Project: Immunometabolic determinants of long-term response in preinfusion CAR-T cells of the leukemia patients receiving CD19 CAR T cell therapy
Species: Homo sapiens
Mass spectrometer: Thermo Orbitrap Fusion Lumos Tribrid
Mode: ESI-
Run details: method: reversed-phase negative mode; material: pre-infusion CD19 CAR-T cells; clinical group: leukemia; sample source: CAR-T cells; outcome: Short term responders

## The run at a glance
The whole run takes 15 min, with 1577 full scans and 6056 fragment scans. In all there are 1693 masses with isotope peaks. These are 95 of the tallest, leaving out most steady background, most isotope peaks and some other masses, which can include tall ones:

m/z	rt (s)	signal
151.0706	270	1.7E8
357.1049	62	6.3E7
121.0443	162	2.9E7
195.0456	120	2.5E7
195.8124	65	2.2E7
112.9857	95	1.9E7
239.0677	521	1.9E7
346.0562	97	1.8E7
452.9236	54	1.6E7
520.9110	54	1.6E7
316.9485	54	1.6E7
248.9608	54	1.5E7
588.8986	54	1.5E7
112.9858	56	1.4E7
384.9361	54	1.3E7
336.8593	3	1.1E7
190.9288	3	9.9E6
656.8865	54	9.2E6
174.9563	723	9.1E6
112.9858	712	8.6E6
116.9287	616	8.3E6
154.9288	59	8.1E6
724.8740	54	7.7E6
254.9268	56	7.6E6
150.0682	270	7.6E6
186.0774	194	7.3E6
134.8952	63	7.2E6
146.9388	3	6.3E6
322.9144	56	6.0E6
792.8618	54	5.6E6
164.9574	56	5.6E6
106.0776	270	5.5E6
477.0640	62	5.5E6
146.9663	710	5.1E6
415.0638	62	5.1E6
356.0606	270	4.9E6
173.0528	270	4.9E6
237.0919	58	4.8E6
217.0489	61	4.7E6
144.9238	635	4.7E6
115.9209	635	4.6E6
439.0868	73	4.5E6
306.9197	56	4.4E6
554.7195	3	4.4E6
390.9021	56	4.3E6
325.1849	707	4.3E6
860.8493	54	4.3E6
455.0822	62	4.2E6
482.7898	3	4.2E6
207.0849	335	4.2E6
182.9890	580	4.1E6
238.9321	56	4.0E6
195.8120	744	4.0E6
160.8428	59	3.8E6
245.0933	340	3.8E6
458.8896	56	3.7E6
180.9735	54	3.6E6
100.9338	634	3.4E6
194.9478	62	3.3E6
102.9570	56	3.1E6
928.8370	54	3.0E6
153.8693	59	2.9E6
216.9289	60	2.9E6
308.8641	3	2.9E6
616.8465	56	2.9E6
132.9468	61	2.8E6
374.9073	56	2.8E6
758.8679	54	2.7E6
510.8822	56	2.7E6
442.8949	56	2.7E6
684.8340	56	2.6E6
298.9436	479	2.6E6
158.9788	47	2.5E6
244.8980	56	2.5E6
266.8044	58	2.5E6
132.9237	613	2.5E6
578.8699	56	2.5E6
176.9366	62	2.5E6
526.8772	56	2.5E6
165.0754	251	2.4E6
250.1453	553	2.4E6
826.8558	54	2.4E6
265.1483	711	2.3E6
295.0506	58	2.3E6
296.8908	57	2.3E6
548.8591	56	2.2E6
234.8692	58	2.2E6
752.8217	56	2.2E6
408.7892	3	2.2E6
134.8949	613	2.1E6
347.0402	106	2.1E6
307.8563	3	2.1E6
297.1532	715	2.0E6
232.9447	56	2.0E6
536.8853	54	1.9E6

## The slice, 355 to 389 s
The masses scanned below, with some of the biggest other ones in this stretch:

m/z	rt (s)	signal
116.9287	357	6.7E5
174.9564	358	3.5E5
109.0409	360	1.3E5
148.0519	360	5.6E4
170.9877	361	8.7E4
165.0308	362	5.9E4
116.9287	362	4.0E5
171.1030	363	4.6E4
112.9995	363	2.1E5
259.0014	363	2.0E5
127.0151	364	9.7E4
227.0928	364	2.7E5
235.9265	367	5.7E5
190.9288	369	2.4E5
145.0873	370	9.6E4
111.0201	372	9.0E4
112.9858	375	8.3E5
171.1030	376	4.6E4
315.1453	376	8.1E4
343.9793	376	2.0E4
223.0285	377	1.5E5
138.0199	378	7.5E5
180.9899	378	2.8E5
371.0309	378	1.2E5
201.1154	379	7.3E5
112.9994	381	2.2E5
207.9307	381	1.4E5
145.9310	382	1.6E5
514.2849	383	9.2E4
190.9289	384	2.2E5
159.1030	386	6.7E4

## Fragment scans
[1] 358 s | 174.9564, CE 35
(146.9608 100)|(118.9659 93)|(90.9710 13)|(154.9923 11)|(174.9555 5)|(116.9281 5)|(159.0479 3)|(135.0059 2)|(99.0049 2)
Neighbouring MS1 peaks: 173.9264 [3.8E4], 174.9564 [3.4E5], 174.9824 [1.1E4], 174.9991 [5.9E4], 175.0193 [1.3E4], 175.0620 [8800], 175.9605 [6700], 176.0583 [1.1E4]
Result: Probably not a sample metabolite as such: calcium adduct ion, CaC3H3O6-.

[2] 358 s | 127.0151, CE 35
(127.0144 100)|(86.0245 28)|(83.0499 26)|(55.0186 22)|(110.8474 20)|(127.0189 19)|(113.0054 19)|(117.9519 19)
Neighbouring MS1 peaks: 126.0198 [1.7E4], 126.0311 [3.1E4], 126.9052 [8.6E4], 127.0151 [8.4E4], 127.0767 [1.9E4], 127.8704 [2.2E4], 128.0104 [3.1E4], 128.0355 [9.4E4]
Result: Ion formula probably C4H3N2O3-. The spectrum may be mixed.

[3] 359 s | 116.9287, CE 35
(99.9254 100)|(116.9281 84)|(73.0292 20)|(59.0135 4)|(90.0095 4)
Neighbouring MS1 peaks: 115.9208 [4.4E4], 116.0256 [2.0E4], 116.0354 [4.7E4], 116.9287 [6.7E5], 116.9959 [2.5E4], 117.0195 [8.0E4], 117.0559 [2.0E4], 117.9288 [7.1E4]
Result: Reads as inorganic or metal-containing ion. A better scan would help confirm this.

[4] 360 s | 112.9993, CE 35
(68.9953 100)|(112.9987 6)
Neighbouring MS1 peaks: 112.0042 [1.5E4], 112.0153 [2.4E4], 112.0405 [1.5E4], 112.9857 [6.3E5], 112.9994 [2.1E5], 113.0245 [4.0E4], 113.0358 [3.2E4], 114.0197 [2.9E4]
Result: Composition C3HN2O3-; not identified further. Much of the strong signal is not assigned to this ion. The spectrum may be mixed.

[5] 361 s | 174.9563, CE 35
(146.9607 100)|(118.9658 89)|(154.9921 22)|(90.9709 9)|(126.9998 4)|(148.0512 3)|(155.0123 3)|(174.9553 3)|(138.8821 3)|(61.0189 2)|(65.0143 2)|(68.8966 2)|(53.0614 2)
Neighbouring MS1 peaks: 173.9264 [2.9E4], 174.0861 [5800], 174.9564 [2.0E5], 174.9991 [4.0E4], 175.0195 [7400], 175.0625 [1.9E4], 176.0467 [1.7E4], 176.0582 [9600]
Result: Probably not a sample metabolite as such: calcium adduct ion, CaC3H3O6-.

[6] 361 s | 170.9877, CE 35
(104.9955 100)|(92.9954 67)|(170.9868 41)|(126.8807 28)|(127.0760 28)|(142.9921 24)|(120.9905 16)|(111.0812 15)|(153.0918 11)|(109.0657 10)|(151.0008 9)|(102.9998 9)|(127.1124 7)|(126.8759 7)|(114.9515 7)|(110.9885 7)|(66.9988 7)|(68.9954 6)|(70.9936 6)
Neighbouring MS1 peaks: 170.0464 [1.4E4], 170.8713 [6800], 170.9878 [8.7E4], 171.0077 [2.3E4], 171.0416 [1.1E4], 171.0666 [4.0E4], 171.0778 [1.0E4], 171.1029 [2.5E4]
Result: Ion formula probably C5F5O-. The spectrum may be mixed.
Candidates for C5HF5O [M-H]-, with the chance of each:
  3,4,4,5,5-pentafluorocyclopent-2-en-1-one, O=C1C=C(F)C(F)(F)C1(F)F: 0.07
  2,3,4,5,6-pentafluoro-2H-pyran, FC1=C(F)C(F)=C(F)C(F)O1: 0.04
  O=C1C(F)=CC(F)(F)C1(F)F (in silico): 0.04
  not listed: 0.85
Assigned peaks:
  170.9868 = C5F5O- (precursor)
  142.9921 = C4F5- (loss of CO)
  120.9905 = C4F3O- (loss of CF2)
  104.9955 = C4F3- (loss of CF2O)
  92.9954 = C3F3- (loss of C2F2O)
  70.9936 = C3FO- (loss of C2F4)
  68.9954 = CF3- (loss of C4F2O)
  66.9988 = C4F- (loss of CF4O)

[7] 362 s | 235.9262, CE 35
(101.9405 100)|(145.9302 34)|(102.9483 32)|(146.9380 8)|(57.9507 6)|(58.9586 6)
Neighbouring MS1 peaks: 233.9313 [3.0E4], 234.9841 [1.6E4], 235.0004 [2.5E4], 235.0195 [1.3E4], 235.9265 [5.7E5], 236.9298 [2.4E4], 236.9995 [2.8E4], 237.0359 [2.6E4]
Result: Reads as inorganic or metal-containing ion.

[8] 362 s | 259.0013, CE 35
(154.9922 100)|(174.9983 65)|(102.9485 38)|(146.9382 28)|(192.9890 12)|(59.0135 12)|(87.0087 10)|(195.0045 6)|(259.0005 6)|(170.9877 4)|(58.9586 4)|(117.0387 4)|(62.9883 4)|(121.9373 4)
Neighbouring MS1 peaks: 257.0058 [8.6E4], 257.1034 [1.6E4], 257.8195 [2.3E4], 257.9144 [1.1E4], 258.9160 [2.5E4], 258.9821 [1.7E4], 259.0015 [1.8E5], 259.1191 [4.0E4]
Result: Not annotated.

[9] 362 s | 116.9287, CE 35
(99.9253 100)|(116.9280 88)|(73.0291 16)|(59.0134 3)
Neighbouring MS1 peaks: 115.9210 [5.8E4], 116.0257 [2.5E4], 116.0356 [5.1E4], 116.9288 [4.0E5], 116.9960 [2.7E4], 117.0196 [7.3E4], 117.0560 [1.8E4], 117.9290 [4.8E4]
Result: Reads as inorganic or metal-containing ion. A better scan would help confirm this.

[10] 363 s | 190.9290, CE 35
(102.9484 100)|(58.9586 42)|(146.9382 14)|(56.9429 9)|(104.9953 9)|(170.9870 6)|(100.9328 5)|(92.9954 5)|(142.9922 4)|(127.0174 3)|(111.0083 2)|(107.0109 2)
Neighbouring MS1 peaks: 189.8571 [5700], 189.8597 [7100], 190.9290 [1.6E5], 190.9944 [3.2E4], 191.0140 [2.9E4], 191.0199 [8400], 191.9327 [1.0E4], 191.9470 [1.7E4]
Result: Reads as inorganic or metal-containing ion.

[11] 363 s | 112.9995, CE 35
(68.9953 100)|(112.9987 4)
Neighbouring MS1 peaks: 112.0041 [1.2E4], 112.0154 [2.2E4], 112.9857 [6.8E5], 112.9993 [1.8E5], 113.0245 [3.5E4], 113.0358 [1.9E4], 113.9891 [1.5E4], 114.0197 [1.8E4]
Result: Ion formula probably C3HN2O3-. A better scan would help confirm this. Much of the strong signal is not assigned to this ion. The spectrum may be mixed.

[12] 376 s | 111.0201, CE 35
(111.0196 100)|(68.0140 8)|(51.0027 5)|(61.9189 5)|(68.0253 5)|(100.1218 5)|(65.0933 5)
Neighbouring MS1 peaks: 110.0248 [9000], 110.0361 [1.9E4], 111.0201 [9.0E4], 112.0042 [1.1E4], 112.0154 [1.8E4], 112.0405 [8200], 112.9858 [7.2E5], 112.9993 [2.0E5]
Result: Composition C4H3N2O2-; not identified further.

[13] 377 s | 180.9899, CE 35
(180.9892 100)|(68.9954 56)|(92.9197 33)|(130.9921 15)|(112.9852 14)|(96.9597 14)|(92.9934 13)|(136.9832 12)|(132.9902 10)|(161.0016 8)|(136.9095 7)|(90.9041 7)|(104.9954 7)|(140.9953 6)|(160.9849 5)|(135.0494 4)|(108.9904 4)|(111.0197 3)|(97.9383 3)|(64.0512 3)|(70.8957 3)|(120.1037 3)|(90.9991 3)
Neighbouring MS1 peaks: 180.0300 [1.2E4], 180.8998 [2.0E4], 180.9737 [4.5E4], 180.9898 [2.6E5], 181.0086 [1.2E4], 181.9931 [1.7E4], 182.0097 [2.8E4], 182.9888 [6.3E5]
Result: Composition C4F7-; not identified further. This ion alone may not settle the call.

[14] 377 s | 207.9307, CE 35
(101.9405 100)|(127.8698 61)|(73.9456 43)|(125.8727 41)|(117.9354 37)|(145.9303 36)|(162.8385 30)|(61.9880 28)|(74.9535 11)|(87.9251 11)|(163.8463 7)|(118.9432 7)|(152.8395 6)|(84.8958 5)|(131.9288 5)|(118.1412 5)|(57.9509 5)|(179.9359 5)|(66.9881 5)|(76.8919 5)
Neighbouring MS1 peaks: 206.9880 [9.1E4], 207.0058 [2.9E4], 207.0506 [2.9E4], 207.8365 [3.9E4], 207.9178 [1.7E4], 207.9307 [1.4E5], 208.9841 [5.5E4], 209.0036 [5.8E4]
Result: Reads as inorganic or metal-containing ion.

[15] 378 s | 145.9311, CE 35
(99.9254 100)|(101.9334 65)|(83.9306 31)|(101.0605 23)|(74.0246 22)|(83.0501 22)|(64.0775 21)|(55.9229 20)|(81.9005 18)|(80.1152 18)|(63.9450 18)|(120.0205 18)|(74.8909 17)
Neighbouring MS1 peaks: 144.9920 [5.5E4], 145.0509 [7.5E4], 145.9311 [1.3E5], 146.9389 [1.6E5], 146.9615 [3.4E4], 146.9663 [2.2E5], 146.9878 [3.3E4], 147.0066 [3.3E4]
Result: Reads as inorganic or metal-containing ion.

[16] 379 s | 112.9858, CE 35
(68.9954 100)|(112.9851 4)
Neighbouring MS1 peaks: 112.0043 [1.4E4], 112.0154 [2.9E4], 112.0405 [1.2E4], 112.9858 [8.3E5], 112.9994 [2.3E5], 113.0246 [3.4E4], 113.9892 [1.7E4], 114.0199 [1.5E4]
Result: [M-H]- of C2HF3O2, probably Trifluoroacetic acid, O=C(O)C(F)(F)F. Class: Carboxylic acids and derivatives. A better scan would help confirm this.
Candidates for C2HF3O2 [M-H]-, with the chance of each:
  Trifluoroacetic acid, O=C(O)C(F)(F)F: 0.77
  not listed: 0.23
Assigned peaks:
  112.9851 = C2F3O2- (precursor)
  68.9954 = CF3- (loss of CO2)

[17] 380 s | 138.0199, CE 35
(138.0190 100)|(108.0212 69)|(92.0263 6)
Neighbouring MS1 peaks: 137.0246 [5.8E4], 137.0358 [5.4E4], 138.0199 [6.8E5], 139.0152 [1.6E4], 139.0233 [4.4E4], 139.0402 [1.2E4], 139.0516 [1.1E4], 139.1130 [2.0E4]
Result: Composition C6H4NO3-; not identified further. A better scan would help confirm this.

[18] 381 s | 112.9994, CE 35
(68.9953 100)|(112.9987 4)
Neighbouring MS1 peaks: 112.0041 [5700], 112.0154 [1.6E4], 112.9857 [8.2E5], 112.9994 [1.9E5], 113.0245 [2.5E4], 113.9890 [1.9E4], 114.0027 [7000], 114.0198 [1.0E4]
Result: Composition C3HN2O3-; not identified further. Much of the strong signal is not assigned to this ion. The spectrum may be mixed.

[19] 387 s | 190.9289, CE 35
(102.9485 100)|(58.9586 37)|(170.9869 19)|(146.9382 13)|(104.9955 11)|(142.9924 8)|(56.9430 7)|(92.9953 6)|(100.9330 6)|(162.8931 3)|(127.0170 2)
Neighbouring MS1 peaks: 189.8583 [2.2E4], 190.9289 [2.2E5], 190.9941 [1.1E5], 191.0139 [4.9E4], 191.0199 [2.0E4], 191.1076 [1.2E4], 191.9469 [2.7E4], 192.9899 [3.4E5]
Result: Reads as inorganic or metal-containing ion.

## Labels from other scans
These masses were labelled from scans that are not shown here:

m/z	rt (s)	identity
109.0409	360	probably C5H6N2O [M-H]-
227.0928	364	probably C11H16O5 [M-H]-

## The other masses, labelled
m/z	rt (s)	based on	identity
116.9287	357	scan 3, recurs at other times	probably an inorganic or metal-containing ion (perhaps background, or a peak's tail)
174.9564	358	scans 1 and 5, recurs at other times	probably a calcium adduct ion (perhaps background, or a peak's tail)
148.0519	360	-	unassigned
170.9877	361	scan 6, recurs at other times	tentatively C5F5O- (the spectrum may be mixed) (perhaps background, or a peak's tail)
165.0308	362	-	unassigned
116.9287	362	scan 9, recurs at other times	probably an inorganic or metal-containing ion (perhaps background, or a peak's tail)
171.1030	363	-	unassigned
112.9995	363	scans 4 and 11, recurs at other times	probably C3HN2O3- (the spectrum may be mixed) (perhaps background, or a peak's tail)
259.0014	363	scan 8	unassigned
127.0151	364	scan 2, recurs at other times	tentatively C4H3N2O3- (the spectrum may be mixed) (perhaps background, or a peak's tail)
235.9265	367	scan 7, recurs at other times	probably an inorganic or metal-containing ion (perhaps background, or a peak's tail)
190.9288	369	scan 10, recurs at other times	probably an inorganic or metal-containing ion (perhaps background, or a peak's tail)
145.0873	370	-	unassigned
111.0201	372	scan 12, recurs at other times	probably C4H3N2O2- (perhaps background, or a peak's tail)
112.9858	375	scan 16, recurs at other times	likely Trifluoroacetic acid, C2HF3O2 [M-H]-, usually a lab contaminant (perhaps background, or a peak's tail)
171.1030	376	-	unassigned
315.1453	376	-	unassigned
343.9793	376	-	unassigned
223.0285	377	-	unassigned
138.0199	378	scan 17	probably C6H4NO3-
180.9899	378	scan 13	probably C4F7-
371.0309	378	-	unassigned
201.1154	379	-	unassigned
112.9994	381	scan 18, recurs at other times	probably C3HN2O3- (the spectrum may be mixed) (perhaps background, or a peak's tail)
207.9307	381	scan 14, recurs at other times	probably an inorganic or metal-containing ion (perhaps background, or a peak's tail)
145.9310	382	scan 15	probably an inorganic or metal-containing ion
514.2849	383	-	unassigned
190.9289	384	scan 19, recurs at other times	probably an inorganic or metal-containing ion (perhaps background, or a peak's tail)
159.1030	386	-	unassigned